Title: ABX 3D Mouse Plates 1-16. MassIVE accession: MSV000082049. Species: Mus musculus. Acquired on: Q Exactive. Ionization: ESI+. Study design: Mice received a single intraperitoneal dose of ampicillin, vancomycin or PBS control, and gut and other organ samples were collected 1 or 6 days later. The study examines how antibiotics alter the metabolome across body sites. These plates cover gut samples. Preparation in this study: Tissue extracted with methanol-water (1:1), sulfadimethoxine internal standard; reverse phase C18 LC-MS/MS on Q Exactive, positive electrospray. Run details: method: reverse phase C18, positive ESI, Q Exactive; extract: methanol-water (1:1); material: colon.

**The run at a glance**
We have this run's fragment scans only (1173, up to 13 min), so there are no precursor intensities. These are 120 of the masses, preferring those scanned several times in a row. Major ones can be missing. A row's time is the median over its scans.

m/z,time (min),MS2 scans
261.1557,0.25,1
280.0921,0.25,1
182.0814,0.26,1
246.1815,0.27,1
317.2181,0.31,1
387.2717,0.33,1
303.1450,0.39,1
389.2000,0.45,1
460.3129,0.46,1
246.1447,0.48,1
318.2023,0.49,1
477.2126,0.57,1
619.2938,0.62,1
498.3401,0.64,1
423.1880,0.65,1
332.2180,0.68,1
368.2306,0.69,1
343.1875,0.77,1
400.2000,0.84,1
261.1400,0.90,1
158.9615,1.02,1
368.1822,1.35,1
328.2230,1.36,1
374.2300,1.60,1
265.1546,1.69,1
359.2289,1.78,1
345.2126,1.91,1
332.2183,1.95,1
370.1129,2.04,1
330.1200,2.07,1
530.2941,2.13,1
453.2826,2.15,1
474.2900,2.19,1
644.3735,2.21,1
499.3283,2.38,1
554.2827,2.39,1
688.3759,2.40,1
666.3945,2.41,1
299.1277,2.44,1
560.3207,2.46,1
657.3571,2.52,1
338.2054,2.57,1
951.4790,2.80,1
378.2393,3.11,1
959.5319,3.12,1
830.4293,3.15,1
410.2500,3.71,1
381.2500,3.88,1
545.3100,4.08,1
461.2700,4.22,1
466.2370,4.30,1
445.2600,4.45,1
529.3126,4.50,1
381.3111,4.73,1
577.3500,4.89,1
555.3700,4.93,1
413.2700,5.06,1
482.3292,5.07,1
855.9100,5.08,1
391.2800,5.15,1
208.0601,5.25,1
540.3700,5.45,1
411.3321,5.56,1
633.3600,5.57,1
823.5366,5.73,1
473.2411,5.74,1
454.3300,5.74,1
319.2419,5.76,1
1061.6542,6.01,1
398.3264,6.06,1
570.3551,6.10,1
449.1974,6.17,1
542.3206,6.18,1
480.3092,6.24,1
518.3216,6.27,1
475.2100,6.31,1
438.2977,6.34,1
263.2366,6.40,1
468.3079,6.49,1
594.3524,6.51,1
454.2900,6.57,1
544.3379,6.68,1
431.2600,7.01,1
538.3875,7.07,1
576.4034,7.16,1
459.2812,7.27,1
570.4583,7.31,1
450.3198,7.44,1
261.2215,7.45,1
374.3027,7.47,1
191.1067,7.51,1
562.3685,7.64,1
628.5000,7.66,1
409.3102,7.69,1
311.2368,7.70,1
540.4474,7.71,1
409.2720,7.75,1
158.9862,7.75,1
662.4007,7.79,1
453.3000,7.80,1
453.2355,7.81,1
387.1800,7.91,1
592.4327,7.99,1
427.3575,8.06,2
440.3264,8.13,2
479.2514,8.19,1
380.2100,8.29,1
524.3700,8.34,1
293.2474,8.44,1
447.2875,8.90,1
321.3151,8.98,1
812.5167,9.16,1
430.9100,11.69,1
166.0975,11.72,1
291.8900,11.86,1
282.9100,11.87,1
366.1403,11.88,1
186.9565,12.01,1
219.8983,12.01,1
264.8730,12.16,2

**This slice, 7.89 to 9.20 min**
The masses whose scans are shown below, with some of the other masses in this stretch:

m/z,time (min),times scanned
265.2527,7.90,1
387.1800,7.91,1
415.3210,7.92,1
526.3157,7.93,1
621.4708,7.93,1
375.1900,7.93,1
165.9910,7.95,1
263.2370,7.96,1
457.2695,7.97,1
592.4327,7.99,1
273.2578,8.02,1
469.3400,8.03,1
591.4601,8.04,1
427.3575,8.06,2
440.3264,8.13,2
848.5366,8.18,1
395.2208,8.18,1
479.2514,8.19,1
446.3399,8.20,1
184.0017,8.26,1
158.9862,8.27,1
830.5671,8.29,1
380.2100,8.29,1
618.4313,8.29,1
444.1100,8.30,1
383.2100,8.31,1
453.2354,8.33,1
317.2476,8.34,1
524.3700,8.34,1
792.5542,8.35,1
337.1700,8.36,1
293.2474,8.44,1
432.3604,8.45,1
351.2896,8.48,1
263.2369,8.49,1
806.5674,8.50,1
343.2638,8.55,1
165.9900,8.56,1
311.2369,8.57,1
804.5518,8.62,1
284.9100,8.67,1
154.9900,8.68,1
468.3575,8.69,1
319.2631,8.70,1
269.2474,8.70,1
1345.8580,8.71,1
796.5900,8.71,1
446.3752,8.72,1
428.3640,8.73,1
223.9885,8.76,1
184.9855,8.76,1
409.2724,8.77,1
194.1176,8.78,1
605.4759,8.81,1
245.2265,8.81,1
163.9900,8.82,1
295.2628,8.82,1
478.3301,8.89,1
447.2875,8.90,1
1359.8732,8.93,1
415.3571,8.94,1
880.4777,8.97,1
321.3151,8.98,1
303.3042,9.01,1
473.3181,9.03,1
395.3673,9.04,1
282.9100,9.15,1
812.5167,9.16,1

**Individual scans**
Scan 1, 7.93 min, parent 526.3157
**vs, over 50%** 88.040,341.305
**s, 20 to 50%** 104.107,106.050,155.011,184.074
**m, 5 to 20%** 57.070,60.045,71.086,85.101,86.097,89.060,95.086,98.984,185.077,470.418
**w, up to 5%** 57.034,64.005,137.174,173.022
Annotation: A weak lead: LPS 18:0, C24H48NO9P, [M+H]+.
Peaks:
- 341.305 = C21H41O3+ loss of C3H8NO6P
- 184.074 = C5H15NO4P+
- 173.022 = C3H10O6P+
- 155.011 = C3H8O5P+
- 106.050 = C3H8NO3+
- 104.107 = C5H14NO+
- 98.984 = H4O4P+
- 95.086 = C7H11+
- 89.060 = C4H9O2+
- 88.040 = C3H6NO2+
- 86.097 = C5H12N+
- 85.101 = C6H13+
- 71.086 = C5H11+
- 60.045 = C2H6NO+
- 57.070 = C4H9+
- 57.034 = C3H5O+

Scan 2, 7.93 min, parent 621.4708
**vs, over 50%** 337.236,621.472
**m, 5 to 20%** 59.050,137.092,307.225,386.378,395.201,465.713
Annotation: Ion formula probably C35H66NaO7+.
Peaks:
- 621.472 = precursor
- 337.236 = C18H34NaO4+
- 307.225 = C17H32NaO3+
- 59.050 = C3H7O+

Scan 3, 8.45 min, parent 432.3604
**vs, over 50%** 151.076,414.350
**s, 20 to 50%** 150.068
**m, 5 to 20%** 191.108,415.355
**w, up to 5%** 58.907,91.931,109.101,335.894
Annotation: Neutral losses: H2O to 414.350. Tentative formulas, best first: C26H46N3O2+ 0.53. The first would be C26H45N3O2 as [M+H]+. If C26H46N3O2+: fragments: 414.350 C26H44N3O+, 191.108 C12H15O2+, 151.076 C9H11O2+.

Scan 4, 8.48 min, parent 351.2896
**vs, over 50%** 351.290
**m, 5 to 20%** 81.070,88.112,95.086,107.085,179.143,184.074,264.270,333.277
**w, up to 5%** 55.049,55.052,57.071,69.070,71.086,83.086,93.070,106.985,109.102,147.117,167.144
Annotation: Low-mass fragments fit 167.144 C11H19O+, 147.117 C11H15+, 109.102 C8H13+, 107.085 C8H11+, 95.086 C7H11+, 93.070 C7H9+, 88.112 C5H14N+, 83.086 C6H11+, 81.070 C6H9+, 71.086 C5H11+, 69.070 C5H9+, 57.071 C4H9+.

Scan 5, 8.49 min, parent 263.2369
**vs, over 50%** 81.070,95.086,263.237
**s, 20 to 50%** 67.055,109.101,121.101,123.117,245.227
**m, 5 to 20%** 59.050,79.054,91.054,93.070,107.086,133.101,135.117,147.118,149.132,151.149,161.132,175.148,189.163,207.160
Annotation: Composition C18H31O+; not identified further. Class: Fatty Acyls.
Peaks:
- 263.237 = precursor
- 245.227 = C18H29+ loss of H2O
- 175.148 = C13H19+ loss of C5H12O
- 151.149 = C11H19+ loss of C7H12O
- 149.132 = C11H17+ loss of C7H14O
- 147.118 = C11H15+ loss of C7H16O
- 135.117 = C10H15+ loss of C8H16O
- 133.101 = C10H13+ loss of C8H18O
- 123.117 = C9H15+ loss of C9H16O
- 121.101 = C9H13+ loss of C9H18O
- 109.101 = C8H13+ loss of C10H18O
- 107.086 = C8H11+ loss of C10H20O
- 95.086 = C7H11+ loss of C11H20O
- 93.070 = C7H9+ loss of C11H22O
- 91.054 = C7H7+ loss of C11H24O
- 81.070 = C6H9+ loss of C12H22O
- 79.054 = C6H7+ loss of C12H24O
- 67.055 = C5H7+ loss of C13H24O
- 59.050 = C3H7O+

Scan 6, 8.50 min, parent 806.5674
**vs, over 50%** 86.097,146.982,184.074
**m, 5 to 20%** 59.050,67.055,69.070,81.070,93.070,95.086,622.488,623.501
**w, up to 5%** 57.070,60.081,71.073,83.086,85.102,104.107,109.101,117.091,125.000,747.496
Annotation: Ion formula probably C44H82NNaO8P+.
Peaks:
- 146.982 = C2H5NaO4P+
- 95.086 = C7H11+
- 93.070 = C7H9+
- 86.097 = C5H12N+
- 81.070 = C6H9+
- 69.070 = C5H9+
- 67.055 = C5H7+
- 59.050 = C3H7O+

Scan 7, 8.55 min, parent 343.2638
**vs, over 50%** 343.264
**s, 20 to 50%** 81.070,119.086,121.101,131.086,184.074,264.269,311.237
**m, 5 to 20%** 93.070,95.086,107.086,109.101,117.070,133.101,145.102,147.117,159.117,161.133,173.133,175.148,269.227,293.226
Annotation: Neutral losses: CH4O to 311.237. Low-mass fragments fit 173.133 C13H17+, 161.133 C12H17+, 159.117 C12H15+, 147.117 C11H15+, 145.102 C11H13+, 133.101 C10H13+, 131.086 C10H11+, 121.101 C9H13+, 119.086 C9H11+, 117.070 C9H9+, 109.101 C8H13+, 107.086 C8H11+, 95.086 C7H11+, 93.070 C7H9+, 81.070 C6H9+.

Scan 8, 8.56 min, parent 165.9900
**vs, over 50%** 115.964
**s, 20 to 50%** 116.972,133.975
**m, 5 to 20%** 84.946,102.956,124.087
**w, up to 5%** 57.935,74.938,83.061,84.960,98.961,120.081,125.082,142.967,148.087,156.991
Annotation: Reads as inorganic or metal-containing ion.

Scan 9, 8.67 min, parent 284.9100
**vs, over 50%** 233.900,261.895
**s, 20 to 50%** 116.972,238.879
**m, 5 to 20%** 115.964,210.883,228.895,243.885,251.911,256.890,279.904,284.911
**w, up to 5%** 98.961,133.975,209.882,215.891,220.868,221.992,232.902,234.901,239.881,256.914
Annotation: Reads as inorganic or metal-containing ion.

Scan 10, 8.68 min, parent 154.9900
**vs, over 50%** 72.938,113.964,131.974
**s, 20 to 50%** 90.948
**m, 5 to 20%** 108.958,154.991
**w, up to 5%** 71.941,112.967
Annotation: Reads as inorganic or metal-containing ion.

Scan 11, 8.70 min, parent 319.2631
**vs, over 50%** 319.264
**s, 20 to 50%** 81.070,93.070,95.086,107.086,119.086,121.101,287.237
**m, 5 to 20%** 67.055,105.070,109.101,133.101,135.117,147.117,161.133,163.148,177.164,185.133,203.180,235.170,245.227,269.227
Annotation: A weak lead: FA 20:4 methyl ester, C21H34O2, [M+H]+.
Peaks:
- 319.264 = precursor
- 287.237 = C20H31O+ loss of CH4O
- 269.227 = C20H29+
- 245.227 = C18H29+ loss of C3H6O2
- 235.170 = C15H23O2+ loss of C6H12
- 203.180 = C15H23+ loss of C6H12O2
- 177.164 = C13H21+ loss of C8H14O2
- 163.148 = C12H19+ loss of C9H16O2
- 161.133 = C12H17+ loss of C9H18O2
- 147.117 = C11H15+ loss of C10H20O2
- 135.117 = C10H15+ loss of C11H20O2
- 133.101 = C10H13+ loss of C11H22O2
- 121.101 = C9H13+ loss of C12H22O2
- 119.086 = C9H11+
- 109.101 = C8H13+
- 107.086 = C8H11+
- 105.070 = C8H9+
- 95.086 = C7H11+
- 93.070 = C7H9+
- 81.070 = C6H9+
- 67.055 = C5H7+

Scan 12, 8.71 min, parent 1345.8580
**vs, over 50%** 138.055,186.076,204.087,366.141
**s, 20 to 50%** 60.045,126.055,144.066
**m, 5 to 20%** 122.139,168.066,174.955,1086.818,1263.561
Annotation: Low-mass fragments fit 168.066 C8H10NO3+, 144.066 C6H10NO3+, 138.055 C7H8NO2+, 126.055 C6H8NO2+, 60.045 C2H6NO+.

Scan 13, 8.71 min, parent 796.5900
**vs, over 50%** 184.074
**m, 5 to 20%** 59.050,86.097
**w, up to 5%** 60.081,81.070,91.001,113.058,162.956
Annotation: Ion C45H83NO8P+, likely [M+H]+ of C45H82NO8P; structure open.
Peaks:
- 184.074 = C5H15NO4P+
- 86.097 = C5H12N+
- 59.050 = C3H7O+

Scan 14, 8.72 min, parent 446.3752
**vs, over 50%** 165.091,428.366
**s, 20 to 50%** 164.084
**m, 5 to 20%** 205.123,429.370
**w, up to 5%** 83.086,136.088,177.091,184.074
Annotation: Neutral losses: H2O to 428.366. Tentative formulas, best first: C27H48N3O2+ 0.84. The first would be C27H47N3O2 as [M+H]+. If C27H48N3O2+: peaks explained: 428.366 C27H46N3O+, 205.123 C13H17O2+, 165.091 C10H13O2+.

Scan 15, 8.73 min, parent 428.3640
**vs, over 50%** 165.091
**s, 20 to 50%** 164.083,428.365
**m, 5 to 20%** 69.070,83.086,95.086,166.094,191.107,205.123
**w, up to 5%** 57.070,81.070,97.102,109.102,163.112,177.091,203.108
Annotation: Low-mass fragments fit 95.086 C7H11+, 83.086 C6H11+, 69.070 C5H9+.

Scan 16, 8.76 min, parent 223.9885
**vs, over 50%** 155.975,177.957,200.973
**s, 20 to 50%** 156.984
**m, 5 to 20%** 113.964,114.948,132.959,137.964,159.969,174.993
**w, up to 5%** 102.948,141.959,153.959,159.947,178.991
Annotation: Reads as inorganic or metal-containing ion.

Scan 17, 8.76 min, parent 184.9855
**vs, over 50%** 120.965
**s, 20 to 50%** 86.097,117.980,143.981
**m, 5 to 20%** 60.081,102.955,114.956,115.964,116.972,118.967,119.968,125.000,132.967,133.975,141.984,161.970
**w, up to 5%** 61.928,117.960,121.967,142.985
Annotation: Reads as inorganic or metal-containing ion.

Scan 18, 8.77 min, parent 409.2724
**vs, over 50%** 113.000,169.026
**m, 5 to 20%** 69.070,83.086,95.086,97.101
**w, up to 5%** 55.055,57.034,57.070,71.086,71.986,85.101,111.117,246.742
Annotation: Ion C20H42O6P+, likely [M+H]+ of C20H41O6P; structure open.
Peaks:
- 169.026 = C4H10O5P+
- 113.000 = CH6O4P+
- 97.101 = C7H13+
- 95.086 = C7H11+
- 83.086 = C6H11+
- 69.070 = C5H9+
- 57.070 = C4H9+
- 57.034 = C3H5O+
- 55.055 = C4H7+
Candidates for C20H41O6P [M+H]+, with the chance of each:
- CCCCCCCCCCCCCCCC1OCC(COP(=O)(O)OC)O1 (in silico) 0.19
- not listed 0.81

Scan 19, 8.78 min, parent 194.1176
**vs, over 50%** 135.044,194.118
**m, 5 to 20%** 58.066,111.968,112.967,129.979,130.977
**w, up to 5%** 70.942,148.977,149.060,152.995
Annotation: Ion C11H16NO2+, likely [M]+ of C11H16NO2; structure open.
Peaks:
- 194.118 = precursor
- 135.044 = C8H7O2+ loss of C3H9N
- 58.066 = C3H8N+ loss of C8H8O2
Candidates for C11H16NO2 [M]+, with the chance of each:
- (4-carboxyphenyl)methyl-trimethylazanium, C[N+](C)(C)Cc1ccc(C(=O)O)cc1 0.50
- not listed 0.50

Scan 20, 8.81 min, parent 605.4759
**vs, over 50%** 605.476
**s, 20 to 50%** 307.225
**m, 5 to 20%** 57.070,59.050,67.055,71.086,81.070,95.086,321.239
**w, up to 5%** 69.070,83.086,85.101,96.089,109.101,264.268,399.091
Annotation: Ion formula probably C35H66NaO6+.
Peaks:
- 605.476 = precursor
- 321.239 = C18H34NaO3+
- 307.225 = C17H32NaO3+
- 109.101 = C8H13+
- 95.086 = C7H11+
- 85.101 = C6H13+
- 83.086 = C6H11+
- 81.070 = C6H9+
- 71.086 = C5H11+
- 69.070 = C5H9+
- 67.055 = C5H7+
- 59.050 = C3H7O+
- 57.070 = C4H9+

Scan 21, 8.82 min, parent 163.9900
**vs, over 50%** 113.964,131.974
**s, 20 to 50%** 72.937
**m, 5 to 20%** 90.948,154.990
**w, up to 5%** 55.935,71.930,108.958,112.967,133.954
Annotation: Reads as inorganic or metal-containing ion.

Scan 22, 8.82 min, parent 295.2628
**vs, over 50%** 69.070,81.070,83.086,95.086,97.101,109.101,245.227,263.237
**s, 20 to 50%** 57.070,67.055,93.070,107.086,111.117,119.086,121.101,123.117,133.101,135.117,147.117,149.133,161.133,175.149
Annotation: A weak lead: FA 18:1;O methyl ester, C19H36O3, [M+H-H2O]+.
Peaks:
- 263.237 = C18H31O+ loss of CH4O
- 245.227 = C18H29+
- 161.133 = C12H17+
- 149.133 = C11H17+ loss of C8H18O2
- 147.117 = C11H15+
- 135.117 = C10H15+ loss of C9H20O2
- 133.101 = C10H13+
- 123.117 = C9H15+ loss of C10H20O2
- 121.101 = C9H13+ loss of C10H22O2
- 119.086 = C9H11+
- 111.117 = C8H15+ loss of C11H20O2
- 109.101 = C8H13+ loss of C11H22O2
- 107.086 = C8H11+ loss of C11H24O2
- 97.101 = C7H13+ loss of C12H22O2
- 95.086 = C7H11+
- 93.070 = C7H9+
- 83.086 = C6H11+
- 81.070 = C6H9+
- 69.070 = C5H9+
- 67.055 = C5H7+
- 57.070 = C4H9+

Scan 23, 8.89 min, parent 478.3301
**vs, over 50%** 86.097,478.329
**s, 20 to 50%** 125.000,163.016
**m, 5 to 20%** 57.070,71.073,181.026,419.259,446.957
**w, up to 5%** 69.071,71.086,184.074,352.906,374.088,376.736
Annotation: Probably LPC 16:0, C24H50NO7P, as [M+H-H2O]+.
Peaks:
- 478.329 = precursor
- 184.074 = C5H15NO4P+
- 181.026 = C5H10O5P+
- 163.016 = C5H8O4P+
- 125.000 = C2H6O4P+
- 86.097 = C5H12N+
- 71.086 = C5H11+
- 69.071 = C5H9+
- 57.070 = C4H9+

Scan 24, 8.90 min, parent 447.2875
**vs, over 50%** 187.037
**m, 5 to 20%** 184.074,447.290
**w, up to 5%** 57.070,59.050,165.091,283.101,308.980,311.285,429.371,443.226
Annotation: Ion C28H40NaO3+, likely [M+Na]+ of C28H40O3; structure open.
Peaks:
- 447.290 = precursor
- 187.037 = C9H8NaO3+
- 165.091 = C10H13O2+

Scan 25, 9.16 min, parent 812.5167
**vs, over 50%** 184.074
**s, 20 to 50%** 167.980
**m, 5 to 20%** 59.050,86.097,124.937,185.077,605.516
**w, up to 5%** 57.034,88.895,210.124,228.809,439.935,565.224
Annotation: Ion formula probably C45H76NNaO8P+. This ion alone may not settle the call.
Peaks:
- 605.516 = C38H69O5+
- 86.097 = C5H12N+
- 59.050 = C3H7O+
- 57.034 = C3H5O+

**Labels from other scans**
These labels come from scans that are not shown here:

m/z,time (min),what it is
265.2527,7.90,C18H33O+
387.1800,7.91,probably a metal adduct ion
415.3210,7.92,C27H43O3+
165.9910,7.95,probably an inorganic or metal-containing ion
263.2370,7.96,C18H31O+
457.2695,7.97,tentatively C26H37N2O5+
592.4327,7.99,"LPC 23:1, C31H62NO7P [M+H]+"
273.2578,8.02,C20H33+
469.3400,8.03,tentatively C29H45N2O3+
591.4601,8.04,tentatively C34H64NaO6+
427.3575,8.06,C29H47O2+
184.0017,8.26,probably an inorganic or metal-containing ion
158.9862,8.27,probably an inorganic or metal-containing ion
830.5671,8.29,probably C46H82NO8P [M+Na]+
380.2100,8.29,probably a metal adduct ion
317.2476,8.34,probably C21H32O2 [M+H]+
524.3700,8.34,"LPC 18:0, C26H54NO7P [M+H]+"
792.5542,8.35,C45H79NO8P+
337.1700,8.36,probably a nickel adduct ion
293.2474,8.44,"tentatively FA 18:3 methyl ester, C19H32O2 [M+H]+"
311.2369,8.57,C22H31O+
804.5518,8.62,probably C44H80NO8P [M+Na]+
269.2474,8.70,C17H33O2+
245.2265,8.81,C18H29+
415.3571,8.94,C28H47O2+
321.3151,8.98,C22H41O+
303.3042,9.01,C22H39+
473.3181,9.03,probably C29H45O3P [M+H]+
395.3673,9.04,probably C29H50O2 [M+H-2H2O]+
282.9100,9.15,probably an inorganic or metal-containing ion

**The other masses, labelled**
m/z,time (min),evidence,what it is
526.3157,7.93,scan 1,"tentatively LPS 18:0, C24H48NO9P [M+H]+"
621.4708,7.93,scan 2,tentatively C35H66NaO7+
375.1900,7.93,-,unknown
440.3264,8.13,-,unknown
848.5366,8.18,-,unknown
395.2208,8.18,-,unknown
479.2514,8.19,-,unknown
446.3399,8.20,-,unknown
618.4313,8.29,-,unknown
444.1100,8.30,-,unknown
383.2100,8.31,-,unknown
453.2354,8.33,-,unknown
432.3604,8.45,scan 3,unknown
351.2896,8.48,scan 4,unknown
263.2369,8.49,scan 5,C18H31O+
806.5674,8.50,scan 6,tentatively C44H82NNaO8P+
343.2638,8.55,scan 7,unknown
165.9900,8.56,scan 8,probably an inorganic or metal-containing ion
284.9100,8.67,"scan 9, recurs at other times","probably an inorganic or metal-containing ion (perhaps background, or a peak's tail)"
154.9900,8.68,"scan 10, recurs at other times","probably an inorganic or metal-containing ion (perhaps background, or a peak's tail)"
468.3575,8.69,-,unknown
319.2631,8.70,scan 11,"tentatively FA 20:4 methyl ester, C21H34O2 [M+H]+"
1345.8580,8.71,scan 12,unknown
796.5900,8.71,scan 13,probably C45H82NO8P [M+H]+
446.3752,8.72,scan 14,unknown
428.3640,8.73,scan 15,unknown
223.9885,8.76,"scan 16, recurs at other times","probably an inorganic or metal-containing ion (perhaps background, or a peak's tail)"
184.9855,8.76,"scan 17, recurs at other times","probably an inorganic or metal-containing ion (perhaps background, or a peak's tail)"
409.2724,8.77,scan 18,probably C20H41O6P [M+H]+
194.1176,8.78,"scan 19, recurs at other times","probably C11H16NO2 [M]+ (perhaps background, or a peak's tail)"
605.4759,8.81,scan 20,tentatively C35H66NaO6+
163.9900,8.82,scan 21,probably an inorganic or metal-containing ion
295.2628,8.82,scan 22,"tentatively FA 18:1;O methyl ester, C19H36O3 [M+H-H2O]+"
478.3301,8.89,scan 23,"likely LPC 16:0, C24H50NO7P [M+H-H2O]+"
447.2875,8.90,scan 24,probably C28H40O3 [M+Na]+
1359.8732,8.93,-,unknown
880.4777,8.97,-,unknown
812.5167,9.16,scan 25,tentatively C45H76NNaO8P+